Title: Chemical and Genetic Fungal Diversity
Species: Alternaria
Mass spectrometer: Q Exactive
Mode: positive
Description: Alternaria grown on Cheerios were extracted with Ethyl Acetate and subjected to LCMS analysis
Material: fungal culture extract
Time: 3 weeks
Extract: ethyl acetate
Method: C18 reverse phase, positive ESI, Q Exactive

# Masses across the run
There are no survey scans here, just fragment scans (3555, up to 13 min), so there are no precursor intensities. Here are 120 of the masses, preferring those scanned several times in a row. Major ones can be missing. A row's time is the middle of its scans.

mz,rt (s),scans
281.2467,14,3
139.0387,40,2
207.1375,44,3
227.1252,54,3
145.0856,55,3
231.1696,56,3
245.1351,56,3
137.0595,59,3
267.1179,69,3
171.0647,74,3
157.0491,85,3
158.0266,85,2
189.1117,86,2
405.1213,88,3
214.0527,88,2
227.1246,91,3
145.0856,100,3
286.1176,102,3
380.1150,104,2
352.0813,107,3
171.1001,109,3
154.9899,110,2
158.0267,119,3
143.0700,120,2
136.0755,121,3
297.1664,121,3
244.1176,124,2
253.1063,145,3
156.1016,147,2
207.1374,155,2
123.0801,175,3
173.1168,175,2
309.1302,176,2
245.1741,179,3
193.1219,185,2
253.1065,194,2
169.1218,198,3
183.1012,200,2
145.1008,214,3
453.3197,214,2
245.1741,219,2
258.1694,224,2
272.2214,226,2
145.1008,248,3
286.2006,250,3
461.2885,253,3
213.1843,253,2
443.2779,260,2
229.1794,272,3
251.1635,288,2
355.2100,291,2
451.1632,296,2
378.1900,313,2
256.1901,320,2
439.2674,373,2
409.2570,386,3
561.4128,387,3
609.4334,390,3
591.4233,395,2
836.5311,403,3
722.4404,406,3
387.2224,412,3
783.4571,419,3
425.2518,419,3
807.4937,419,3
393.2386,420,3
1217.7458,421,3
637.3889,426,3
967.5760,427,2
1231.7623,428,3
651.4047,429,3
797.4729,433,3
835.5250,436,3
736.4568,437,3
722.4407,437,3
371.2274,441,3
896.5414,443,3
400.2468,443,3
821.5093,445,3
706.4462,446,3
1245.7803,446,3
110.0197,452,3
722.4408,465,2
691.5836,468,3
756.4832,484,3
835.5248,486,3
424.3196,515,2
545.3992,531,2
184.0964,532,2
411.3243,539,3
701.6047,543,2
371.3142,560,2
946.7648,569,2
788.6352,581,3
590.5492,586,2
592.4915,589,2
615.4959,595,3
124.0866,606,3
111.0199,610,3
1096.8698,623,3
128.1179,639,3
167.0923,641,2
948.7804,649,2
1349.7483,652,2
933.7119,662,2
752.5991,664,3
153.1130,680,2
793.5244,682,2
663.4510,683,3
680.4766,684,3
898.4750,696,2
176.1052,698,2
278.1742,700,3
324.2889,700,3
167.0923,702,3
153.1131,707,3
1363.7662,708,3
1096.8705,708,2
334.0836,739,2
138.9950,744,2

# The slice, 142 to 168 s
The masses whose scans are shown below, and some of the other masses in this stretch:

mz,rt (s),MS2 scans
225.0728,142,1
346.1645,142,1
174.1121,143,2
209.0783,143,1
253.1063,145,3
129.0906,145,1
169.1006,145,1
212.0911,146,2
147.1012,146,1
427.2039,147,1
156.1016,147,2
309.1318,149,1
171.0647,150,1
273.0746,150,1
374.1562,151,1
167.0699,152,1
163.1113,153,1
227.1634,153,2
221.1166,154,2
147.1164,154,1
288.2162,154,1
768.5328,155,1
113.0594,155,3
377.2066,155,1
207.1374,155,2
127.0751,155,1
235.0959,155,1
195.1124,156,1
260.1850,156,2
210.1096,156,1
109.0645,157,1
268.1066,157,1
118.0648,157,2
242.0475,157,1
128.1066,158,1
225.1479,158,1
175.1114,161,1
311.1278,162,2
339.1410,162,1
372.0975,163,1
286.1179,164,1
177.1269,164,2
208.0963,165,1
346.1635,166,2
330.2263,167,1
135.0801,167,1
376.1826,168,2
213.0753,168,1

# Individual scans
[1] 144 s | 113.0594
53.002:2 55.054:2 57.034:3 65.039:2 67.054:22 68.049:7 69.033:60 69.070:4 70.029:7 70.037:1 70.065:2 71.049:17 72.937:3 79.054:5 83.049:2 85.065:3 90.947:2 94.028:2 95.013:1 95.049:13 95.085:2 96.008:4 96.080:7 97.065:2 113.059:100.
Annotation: Ion formula C6H9O2+; adduct and structure open. Estimated probability 1.00.
Assigned peaks:
57.034 C3H5O+ loss of C3H4O
67.054 C5H7+ loss of CH2O2
69.033 C4H5O+ loss of C2H4O
69.070 C5H9+ loss of CO2
71.049 C4H7O+ loss of C2H2O
85.065 C5H9O+ loss of CO
95.049 C6H7O+ loss of H2O
113.059 C6H9O2+ (precursor)

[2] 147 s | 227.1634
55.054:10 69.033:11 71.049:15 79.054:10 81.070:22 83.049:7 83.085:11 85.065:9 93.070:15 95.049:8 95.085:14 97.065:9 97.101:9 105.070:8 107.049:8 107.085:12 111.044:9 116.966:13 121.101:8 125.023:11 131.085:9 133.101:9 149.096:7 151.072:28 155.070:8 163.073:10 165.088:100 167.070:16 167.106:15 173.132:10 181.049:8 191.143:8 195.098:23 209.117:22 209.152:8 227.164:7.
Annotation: Ion formula C13H23O3+; adduct and structure open. Some main peaks are unassigned, so the spectrum may be mixed.

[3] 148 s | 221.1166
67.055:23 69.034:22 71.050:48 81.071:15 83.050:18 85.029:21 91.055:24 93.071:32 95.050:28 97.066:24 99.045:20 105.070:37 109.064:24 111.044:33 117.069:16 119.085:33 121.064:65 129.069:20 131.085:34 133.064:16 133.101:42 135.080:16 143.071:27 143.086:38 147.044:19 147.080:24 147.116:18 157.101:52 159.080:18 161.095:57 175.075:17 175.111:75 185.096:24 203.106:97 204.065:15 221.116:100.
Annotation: Ion formula C13H17O3+; adduct and structure open. Estimated probability 1.00.
Assigned peaks:
105.070 C8H9+ loss of C5H8O3
109.064 C7H9O+ loss of C6H8O2
111.044 C6H7O2+ loss of C7H10O
117.069 C9H9+ loss of C4H8O3
119.085 C9H11+ loss of C4H6O3
121.064 C8H9O+ loss of C5H8O2
129.069 C10H9+ loss of C3H8O3
131.085 C10H11+ loss of C3H6O3
133.064 C9H9O+ loss of C4H8O2
133.101 C10H13+ loss of C3H4O3
135.080 C9H11O+ loss of C4H6O2
143.071 C7H11O3+ loss of C6H6
143.086 C11H11+ loss of C2H6O3
147.044 C9H7O2+ loss of C4H10O
147.080 C10H11O+ loss of C3H6O2
147.116 C11H15+ loss of C2H2O3
157.101 C12H13+ loss of CH2O2 + H2O
159.080 C11H11O+ loss of C2H6O2
161.095 C11H13O+ loss of C2H4O2
175.075 C11H11O2+ loss of C2H6O
175.111 C12H15O+ loss of CH2O2
185.096 C13H13O+ loss of 2 H2O
203.106 C13H15O2+ loss of H2O
221.116 C13H17O3+ (precursor)

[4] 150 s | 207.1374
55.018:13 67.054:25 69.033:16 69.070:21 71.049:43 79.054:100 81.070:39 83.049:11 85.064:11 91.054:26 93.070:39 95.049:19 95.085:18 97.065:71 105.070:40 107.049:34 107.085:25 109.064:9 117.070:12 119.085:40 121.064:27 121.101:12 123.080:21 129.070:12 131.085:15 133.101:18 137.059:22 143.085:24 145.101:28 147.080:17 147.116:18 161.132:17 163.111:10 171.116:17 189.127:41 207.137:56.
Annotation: Ion formula C13H19O2+; adduct and structure open. Estimated probability 1.00.
Assigned peaks:
55.018 C3H3O+ loss of C10H16O
67.054 C5H7+ loss of C8H12O2
69.033 C4H5O+ loss of C9H14O
69.070 C5H9+ loss of C8H10O2
71.049 C4H7O+ loss of C9H12O
79.054 C6H7+ loss of C7H12O2
81.070 C6H9+ loss of C7H10O2
83.049 C5H7O+ loss of C8H12O
85.064 C5H9O+ loss of C8H10O
91.054 C7H7+ loss of C6H12O2
93.070 C7H9+ loss of C6H10O2
95.049 C6H7O+ loss of C7H12O
95.085 C7H11+ loss of C6H8O2
97.065 C6H9O+ loss of C7H10O
105.070 C8H9+ loss of C5H10O2
107.049 C7H7O+ loss of C6H12O
107.085 C8H11+ loss of C5H8O2
109.064 C7H9O+ loss of C6H10O
117.070 C9H9+ loss of C4H10O2
119.085 C9H11+ loss of C4H8O2
121.064 C8H9O+ loss of C5H10O
123.080 C8H11O+ loss of C5H8O
129.070 C10H9+
131.085 C10H11+ loss of C3H8O2
133.101 C10H13+ loss of C3H6O2
137.059 C8H9O2+ loss of C5H10
143.085 C11H11+
145.101 C11H13+ loss of C2H6O2
147.080 C10H11O+ loss of C3H8O
147.116 C11H15+ loss of C2H4O2
161.132 C12H17+ loss of CH2O2
163.111 C11H15O+ loss of C2H4O
171.116 C13H15+ loss of 2 H2O
189.127 C13H17O+ loss of H2O
207.137 C13H19O2+ (precursor)

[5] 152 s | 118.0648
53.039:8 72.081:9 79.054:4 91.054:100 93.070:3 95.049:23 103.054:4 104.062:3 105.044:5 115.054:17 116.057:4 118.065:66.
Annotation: Losses from the precursor: HCN to 91.054. Tentative formulas, best first: C8H8N+ 0.92. Under C8H8N+: fragment formulas: 91.054 C7H7+, 79.054 C6H7+, 53.039 C4H5+. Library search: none.

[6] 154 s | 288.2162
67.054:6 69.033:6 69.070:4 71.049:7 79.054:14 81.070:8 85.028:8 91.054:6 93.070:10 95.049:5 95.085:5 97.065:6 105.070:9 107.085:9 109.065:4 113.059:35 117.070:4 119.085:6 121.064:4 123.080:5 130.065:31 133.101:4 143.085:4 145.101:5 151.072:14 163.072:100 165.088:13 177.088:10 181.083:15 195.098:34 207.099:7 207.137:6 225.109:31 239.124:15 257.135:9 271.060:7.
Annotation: Tentative composition C15H30NO4+. Some main peaks are unassigned, so the spectrum may be mixed.

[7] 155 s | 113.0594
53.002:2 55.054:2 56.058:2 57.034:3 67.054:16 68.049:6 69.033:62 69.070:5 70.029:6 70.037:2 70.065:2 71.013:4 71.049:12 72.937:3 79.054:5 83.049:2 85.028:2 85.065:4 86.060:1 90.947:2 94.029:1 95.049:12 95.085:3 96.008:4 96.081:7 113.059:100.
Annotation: Ion formula C6H9O2+; adduct and structure open. Estimated probability 1.00.
Assigned peaks:
57.034 C3H5O+ loss of C3H4O
67.054 C5H7+ loss of CH2O2
69.033 C4H5O+ loss of C2H4O
69.070 C5H9+ loss of CO2
71.013 C3H3O2+ loss of C3H6
71.049 C4H7O+ loss of C2H2O
85.065 C5H9O+ loss of CO
95.049 C6H7O+ loss of H2O
113.059 C6H9O2+ (precursor)
Candidates for C6H10O3 [M+H-H2O]+, with the chance of each:
(Hydroxyethyl)methacrylate, C=C(C)C(=O)OCCO (0.14)
none of these (0.86)

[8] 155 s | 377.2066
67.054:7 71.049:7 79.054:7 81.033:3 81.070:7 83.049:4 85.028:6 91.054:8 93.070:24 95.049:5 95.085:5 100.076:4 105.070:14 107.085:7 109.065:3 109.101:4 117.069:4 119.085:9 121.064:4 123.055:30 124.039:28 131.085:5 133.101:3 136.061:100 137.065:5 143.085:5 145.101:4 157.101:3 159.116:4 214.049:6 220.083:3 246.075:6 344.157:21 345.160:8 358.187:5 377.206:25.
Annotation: Fragments with one fitting formula: 136.061 C5H6N5+, 131.085 C10H11+, 124.039 C6H6NO2+, 123.055 C6H7N2O+, 119.085 C9H11+, 107.085 C8H11+, 105.070 C8H9+, 95.085 C7H11+, 95.049 C6H7O+, 93.070 C7H9+, 91.054 C7H7+, 85.028 C4H5O2+, 81.070 C6H9+, 79.054 C6H7+, 71.049 C4H7O+, 67.054 C5H7+. Commonly read as 136.061 (protonated adenine), though other structures fit. No confident formula. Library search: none.

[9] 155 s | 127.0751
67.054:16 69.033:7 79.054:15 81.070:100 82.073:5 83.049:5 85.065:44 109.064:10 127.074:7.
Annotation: Ion formula C7H11O2+; adduct and structure open. Estimated probability 1.00.
Assigned peaks:
67.054 C5H7+ loss of C2H4O2
69.033 C4H5O+ loss of C3H6O
79.054 C6H7+ loss of CH4O2
81.070 C6H9+ loss of CH2O2
83.049 C5H7O+ loss of C2H4O
85.065 C5H9O+ loss of C2H2O
109.064 C7H9O+ loss of H2O
127.074 C7H11O2+ (precursor)

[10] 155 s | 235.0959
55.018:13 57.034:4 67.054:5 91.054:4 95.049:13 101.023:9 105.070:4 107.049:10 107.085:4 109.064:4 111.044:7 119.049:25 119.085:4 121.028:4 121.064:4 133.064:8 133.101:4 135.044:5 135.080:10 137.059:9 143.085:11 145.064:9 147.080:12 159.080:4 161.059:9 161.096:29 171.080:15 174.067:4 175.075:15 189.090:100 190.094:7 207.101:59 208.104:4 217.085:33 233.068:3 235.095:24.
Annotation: Ion formula C13H15O4+; adduct and structure open. Estimated probability 0.99.
Assigned peaks:
55.018 C3H3O+ loss of C10H12O3
67.054 C5H7+ loss of C8H8O4
91.054 C7H7+ loss of C6H8O4
95.049 C6H7O+ loss of C7H8O3
101.023 C4H5O3+ loss of C9H10O
105.070 C8H9+ loss of C5H6O4
107.049 C7H7O+ loss of C6H8O3
107.085 C8H11+ loss of C5H4O4
111.044 C6H7O2+ loss of C7H8O2
119.049 C8H7O+ loss of C5H8O3
121.064 C8H9O+ loss of C5H6O3
133.064 C9H9O+ loss of C4H6O3
135.044 C8H7O2+ loss of C5H8O2
135.080 C9H11O+ loss of C4H4O3
137.059 C8H9O2+ loss of C5H6O2
143.085 C11H11+ loss of C2H4O4
145.064 C10H9O+ loss of C3H6O3
147.080 C10H11O+ loss of C3H4O3
159.080 C11H11O+ loss of C2H4O3
161.059 C10H9O2+ loss of C3H6O2
161.096 C11H13O+ loss of C2H2O3
171.080 C12H11O+ loss of CH2O2 + H2O
175.075 C11H11O2+ loss of C2H4O2
189.090 C12H13O2+ loss of CH2O2
207.101 C12H15O3+ loss of CO
217.085 C13H13O3+ loss of H2O
235.095 C13H15O4+ (precursor)

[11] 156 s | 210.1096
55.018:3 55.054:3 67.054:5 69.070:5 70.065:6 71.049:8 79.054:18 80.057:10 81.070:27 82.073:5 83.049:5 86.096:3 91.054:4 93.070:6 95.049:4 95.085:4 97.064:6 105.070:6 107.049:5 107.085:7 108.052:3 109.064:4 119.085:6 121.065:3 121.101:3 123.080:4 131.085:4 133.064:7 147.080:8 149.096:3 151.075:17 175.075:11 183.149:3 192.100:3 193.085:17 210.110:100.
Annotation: Ion formula C9H17NNaO3+; adduct and structure open. This ion alone may not settle the call. Estimated probability 0.93.
Assigned peaks:
55.018 C3H3O+ loss of C6H14NNaO2
55.054 C4H7+ loss of C5H10NNaO3
67.054 C5H7+ loss of C4H10NNaO3
69.070 C5H9+ loss of C4H8NNaO3
70.065 C4H8N+ loss of C5H9NaO3
71.049 C4H7O+ loss of C5H10NNaO2
79.054 C6H7+
81.070 C6H9+ loss of C3H8NNaO3
83.049 C5H7O+ loss of C4H10NNaO2
86.096 C5H12N+ loss of C4H5NaO3
91.054 C7H7+
93.070 C7H9+
95.049 C6H7O+
95.085 C7H11+ loss of C2H6NNaO3
97.064 C6H9O+ loss of C3H8NNaO2
105.070 C8H9+
107.049 C7H7O+
107.085 C8H11+
109.064 C7H9O+
119.085 C9H11+
121.065 C8H9O+
123.080 C8H11O+
133.064 C9H9O+
151.075 C9H11O2+
210.110 C9H17NNaO3+ (precursor)

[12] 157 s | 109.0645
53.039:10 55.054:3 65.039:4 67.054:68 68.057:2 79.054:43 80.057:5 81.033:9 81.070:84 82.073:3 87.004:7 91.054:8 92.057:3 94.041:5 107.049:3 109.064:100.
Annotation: Ion formula C7H9O+; adduct and structure open. Estimated probability 1.00.
Assigned peaks:
53.039 C4H5+ loss of C3H4O
65.039 C5H5+ loss of C2H4O
67.054 C5H7+ loss of C2H2O
79.054 C6H7+ loss of CH2O
81.033 C5H5O+ loss of C2H4
81.070 C6H9+ loss of CO
91.054 C7H7+ loss of H2O
109.064 C7H9O+ (precursor)

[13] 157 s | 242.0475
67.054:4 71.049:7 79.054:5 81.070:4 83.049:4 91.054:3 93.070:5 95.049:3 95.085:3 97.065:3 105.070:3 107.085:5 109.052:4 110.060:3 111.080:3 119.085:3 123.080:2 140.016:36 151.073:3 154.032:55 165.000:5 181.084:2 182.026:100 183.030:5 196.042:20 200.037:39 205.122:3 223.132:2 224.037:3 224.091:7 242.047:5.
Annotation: Likely formula C10H11NO4S ([M+H]+, ion C10H12NO4S+). Estimated probability 0.97.
Assigned peaks:
71.049 C4H7O+ loss of C6H5NO3S
79.054 C6H7+ loss of C4H5NO4S
81.070 C6H9+ loss of C4H3NO4S
83.049 C5H7O+ loss of C5H5NO3S
93.070 C7H9+ loss of C3H3NO4S
107.085 C8H11+ loss of C2HNO4S
140.016 C6H6NOS+ loss of C4H6O3
154.032 C7H8NOS+ loss of C3H4O3
165.000 C8H5O2S+ loss of C2H7NO2
182.026 C8H8NO2S+ loss of C2H4O2
196.042 C9H10NO2S+ loss of CH2O2
200.037 C8H10NO3S+ loss of C2H2O
242.047 C10H12NO4S+ (precursor)
Candidates for C10H11NO4S [M+H]+, with the chance of each:
2-(5-acetamido-2-hydroxyphenyl)sulfanylacetic acid, CC(=O)Nc1ccc(O)c(SCC(=O)O)c1 (0.15)
CC(=O)Nc1cc(SCC(=O)O)ccc1O (in silico) (0.09)
none of these (0.76)

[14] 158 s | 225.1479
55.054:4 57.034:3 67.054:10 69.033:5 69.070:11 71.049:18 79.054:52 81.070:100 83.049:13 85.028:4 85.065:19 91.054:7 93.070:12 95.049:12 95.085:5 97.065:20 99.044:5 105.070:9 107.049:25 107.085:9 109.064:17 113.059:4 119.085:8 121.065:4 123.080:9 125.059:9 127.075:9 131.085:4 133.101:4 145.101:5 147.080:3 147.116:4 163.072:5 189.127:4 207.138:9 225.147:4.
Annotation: Level 3: related to the [M+H]+ ion of Jasmonic acid, CCC=CCC1C(=O)CCC1CC(=O)O, with +CH2 (+14.0157 Da). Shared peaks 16, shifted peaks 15. That gives C13H20O3 ([M+H]+). The link is tentative.
Assigned peaks:
55.054 C4H7+ loss of C9H14O3
57.034 C3H5O+ loss of C10H16O2
67.054 C5H7+ loss of C8H14O3
69.033 C4H5O+ loss of C9H16O2
69.070 C5H9+ loss of C8H12O3
71.049 C4H7O+ loss of C9H14O2
79.054 C6H7+ loss of C7H14O3
81.070 C6H9+ loss of C7H12O3
83.049 C5H7O+ loss of C8H14O2
85.065 C5H9O+ loss of C8H12O2
91.054 C7H7+ loss of C6H14O3
93.070 C7H9+ loss of C6H12O3
95.049 C6H7O+ loss of C7H14O2
95.085 C7H11+ loss of C6H10O3
97.065 C6H9O+ loss of C7H12O2
99.044 C5H7O2+ loss of C8H14O
105.070 C8H9+ loss of C5H12O3
107.049 C7H7O+ loss of C6H14O2
107.085 C8H11+ loss of C5H10O3
109.064 C7H9O+ loss of C6H12O2
113.059 C6H9O2+ loss of C7H12O
119.085 C9H11+ loss of C4H10O3
121.065 C8H9O+ loss of C5H12O2
123.080 C8H11O+ loss of C5H10O2
127.075 C7H11O2+ loss of C6H10O
131.085 C10H11+
133.101 C10H13+ loss of C3H8O3
145.101 C11H13+
147.116 C11H15+ loss of C2H6O3
225.147 C13H21O3+ (precursor)

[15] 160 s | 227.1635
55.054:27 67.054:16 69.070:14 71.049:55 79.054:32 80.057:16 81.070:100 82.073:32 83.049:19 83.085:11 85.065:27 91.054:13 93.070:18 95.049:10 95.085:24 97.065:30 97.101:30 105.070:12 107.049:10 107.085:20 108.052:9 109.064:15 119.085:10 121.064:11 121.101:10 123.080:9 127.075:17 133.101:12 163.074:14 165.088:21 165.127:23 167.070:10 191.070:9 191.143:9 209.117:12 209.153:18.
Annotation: Likely formula C13H22O3 ([M+H]+, ion C13H23O3+). Estimated probability 0.89.
Assigned peaks:
55.054 C4H7+ loss of C9H16O3
67.054 C5H7+ loss of C8H16O3
69.070 C5H9+ loss of C8H14O3
71.049 C4H7O+ loss of C9H16O2
79.054 C6H7+ loss of C7H16O3
81.070 C6H9+ loss of C7H14O3
83.049 C5H7O+ loss of C8H16O2
83.085 C6H11+ loss of C7H12O3
85.065 C5H9O+ loss of C8H14O2
91.054 C7H7+
93.070 C7H9+ loss of C6H14O3
95.049 C6H7O+ loss of C7H16O2
95.085 C7H11+ loss of C6H12O3
97.065 C6H9O+ loss of C7H14O2
97.101 C7H13+ loss of C6H10O3
105.070 C8H9+
107.049 C7H7O+
107.085 C8H11+ loss of C5H12O3
109.064 C7H9O+ loss of C6H14O2
119.085 C9H11+
121.064 C8H9O+
123.080 C8H11O+ loss of C5H12O2
127.075 C7H11O2+ loss of C6H12O
133.101 C10H13+
165.127 C11H17O+ loss of C2H6O2
191.143 C13H19O+ loss of 2 H2O
209.153 C13H21O2+ loss of H2O

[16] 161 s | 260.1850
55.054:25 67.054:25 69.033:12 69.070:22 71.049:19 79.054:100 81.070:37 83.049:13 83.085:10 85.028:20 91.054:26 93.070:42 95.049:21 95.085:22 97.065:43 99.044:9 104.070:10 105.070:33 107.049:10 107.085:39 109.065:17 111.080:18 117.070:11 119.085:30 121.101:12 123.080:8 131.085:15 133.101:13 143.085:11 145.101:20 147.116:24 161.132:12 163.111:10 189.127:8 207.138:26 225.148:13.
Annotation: Ion formula C13H26NO4+; adduct and structure open. Estimated probability 0.95.
Assigned peaks:
55.054 C4H7+
67.054 C5H7+ loss of C8H19NO4
69.033 C4H5O+ loss of C9H21NO3
69.070 C5H9+ loss of C8H17NO4
71.049 C4H7O+ loss of C9H19NO3
79.054 C6H7+
81.070 C6H9+ loss of C7H17NO4
83.049 C5H7O+ loss of C8H19NO3
83.085 C6H11+ loss of C7H15NO4
85.028 C4H5O2+ loss of C9H21NO2
91.054 C7H7+
93.070 C7H9+
95.049 C6H7O+
95.085 C7H11+ loss of C6H15NO4
97.065 C6H9O+ loss of C7H17NO3
99.044 C5H7O2+ loss of C8H19NO2
105.070 C8H9+
107.049 C7H7O+
107.085 C8H11+
109.065 C7H9O+
111.080 C7H11O+ loss of C6H15NO3
117.070 C9H9+
119.085 C9H11+
123.080 C8H11O+
131.085 C10H11+
133.101 C10H13+
143.085 C11H11+
145.101 C11H13+
147.116 C11H15+
161.132 C12H17+
163.111 C11H15O+
189.127 C13H17O+
207.138 C13H19O2+ loss of 2 H2O + NH3
225.148 C13H21O3+ loss of H2O + NH3

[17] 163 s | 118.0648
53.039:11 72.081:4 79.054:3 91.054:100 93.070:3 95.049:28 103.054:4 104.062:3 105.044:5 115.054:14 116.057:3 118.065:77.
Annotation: Ion formula C8H8N+; adduct and structure open. Estimated probability 1.00.
Assigned peaks:
53.039 C4H5+ loss of C4H3N
91.054 C7H7+ loss of HCN
118.065 C8H8N+ (precursor)

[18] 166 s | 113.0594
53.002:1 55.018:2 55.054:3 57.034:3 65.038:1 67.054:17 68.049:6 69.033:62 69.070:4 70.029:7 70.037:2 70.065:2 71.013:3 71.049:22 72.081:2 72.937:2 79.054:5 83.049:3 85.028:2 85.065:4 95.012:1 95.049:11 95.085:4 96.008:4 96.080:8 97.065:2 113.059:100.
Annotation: Ion formula C6H9O2+; adduct and structure open. Estimated probability 1.00.
Assigned peaks:
55.054 C4H7+ loss of C2H2O2
57.034 C3H5O+ loss of C3H4O
67.054 C5H7+ loss of CH2O2
69.033 C4H5O+ loss of C2H4O
69.070 C5H9+ loss of CO2
71.013 C3H3O2+ loss of C3H6
71.049 C4H7O+ loss of C2H2O
83.049 C5H7O+ loss of CH2O
85.065 C5H9O+ loss of CO
95.049 C6H7O+ loss of H2O
113.059 C6H9O2+ (precursor)
Candidates for C6H10O3 [M+H-H2O]+, with the chance of each:
(Hydroxyethyl)methacrylate, C=C(C)C(=O)OCCO (0.14)
none of these (0.86)

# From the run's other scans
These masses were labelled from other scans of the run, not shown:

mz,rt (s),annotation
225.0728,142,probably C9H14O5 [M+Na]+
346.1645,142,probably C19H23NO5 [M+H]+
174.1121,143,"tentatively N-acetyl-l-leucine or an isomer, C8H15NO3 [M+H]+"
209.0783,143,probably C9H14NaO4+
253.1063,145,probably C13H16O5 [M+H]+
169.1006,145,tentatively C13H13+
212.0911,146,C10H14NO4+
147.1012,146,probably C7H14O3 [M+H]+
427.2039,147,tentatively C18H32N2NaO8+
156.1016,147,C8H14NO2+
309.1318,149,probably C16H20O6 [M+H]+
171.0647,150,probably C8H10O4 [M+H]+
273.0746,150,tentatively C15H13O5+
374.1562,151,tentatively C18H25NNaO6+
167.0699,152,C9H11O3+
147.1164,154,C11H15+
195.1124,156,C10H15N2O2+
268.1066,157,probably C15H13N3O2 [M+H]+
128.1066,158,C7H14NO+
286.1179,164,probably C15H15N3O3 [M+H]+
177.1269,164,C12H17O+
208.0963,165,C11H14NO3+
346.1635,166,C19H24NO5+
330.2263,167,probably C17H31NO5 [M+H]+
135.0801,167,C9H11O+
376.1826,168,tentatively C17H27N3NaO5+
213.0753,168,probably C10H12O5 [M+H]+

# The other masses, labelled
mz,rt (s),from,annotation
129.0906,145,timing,probably [M+H-H2O]+ of the molecule that gives 147.1012 (C7H14O3)
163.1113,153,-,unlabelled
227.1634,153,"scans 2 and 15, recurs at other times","probably C13H22O3 [M+H]+ (perhaps background, or a peak's tail)"
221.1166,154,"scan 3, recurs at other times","C13H17O3+ (perhaps background, or a peak's tail)"
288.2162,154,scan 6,tentatively C15H30NO4+ (the spectrum may be mixed)
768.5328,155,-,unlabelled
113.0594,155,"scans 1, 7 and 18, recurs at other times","C6H9O2+ (perhaps background, or a peak's tail)"
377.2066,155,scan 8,unlabelled
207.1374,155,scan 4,C13H19O2+
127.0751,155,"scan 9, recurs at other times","C7H11O2+ (perhaps background, or a peak's tail)"
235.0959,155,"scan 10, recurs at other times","C13H15O4+ (perhaps background, or a peak's tail)"
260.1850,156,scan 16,C13H26NO4+
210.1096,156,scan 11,probably C9H17NNaO3+
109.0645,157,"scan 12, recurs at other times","C7H9O+ (perhaps background, or a peak's tail)"
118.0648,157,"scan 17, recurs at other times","C8H8N+ (perhaps background, or a peak's tail)"
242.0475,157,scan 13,probably C10H11NO4S [M+H]+
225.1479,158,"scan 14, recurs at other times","probably C13H20O3 [M+H]+ (perhaps background, or a peak's tail)"
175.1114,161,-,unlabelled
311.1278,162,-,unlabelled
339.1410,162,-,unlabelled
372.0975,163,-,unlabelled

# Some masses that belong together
- At 146 s, 2 masses probably come from one molecule, C7H14O3: 147.1012 [M+H]+ and 129.0906 [M+H-H2O]+.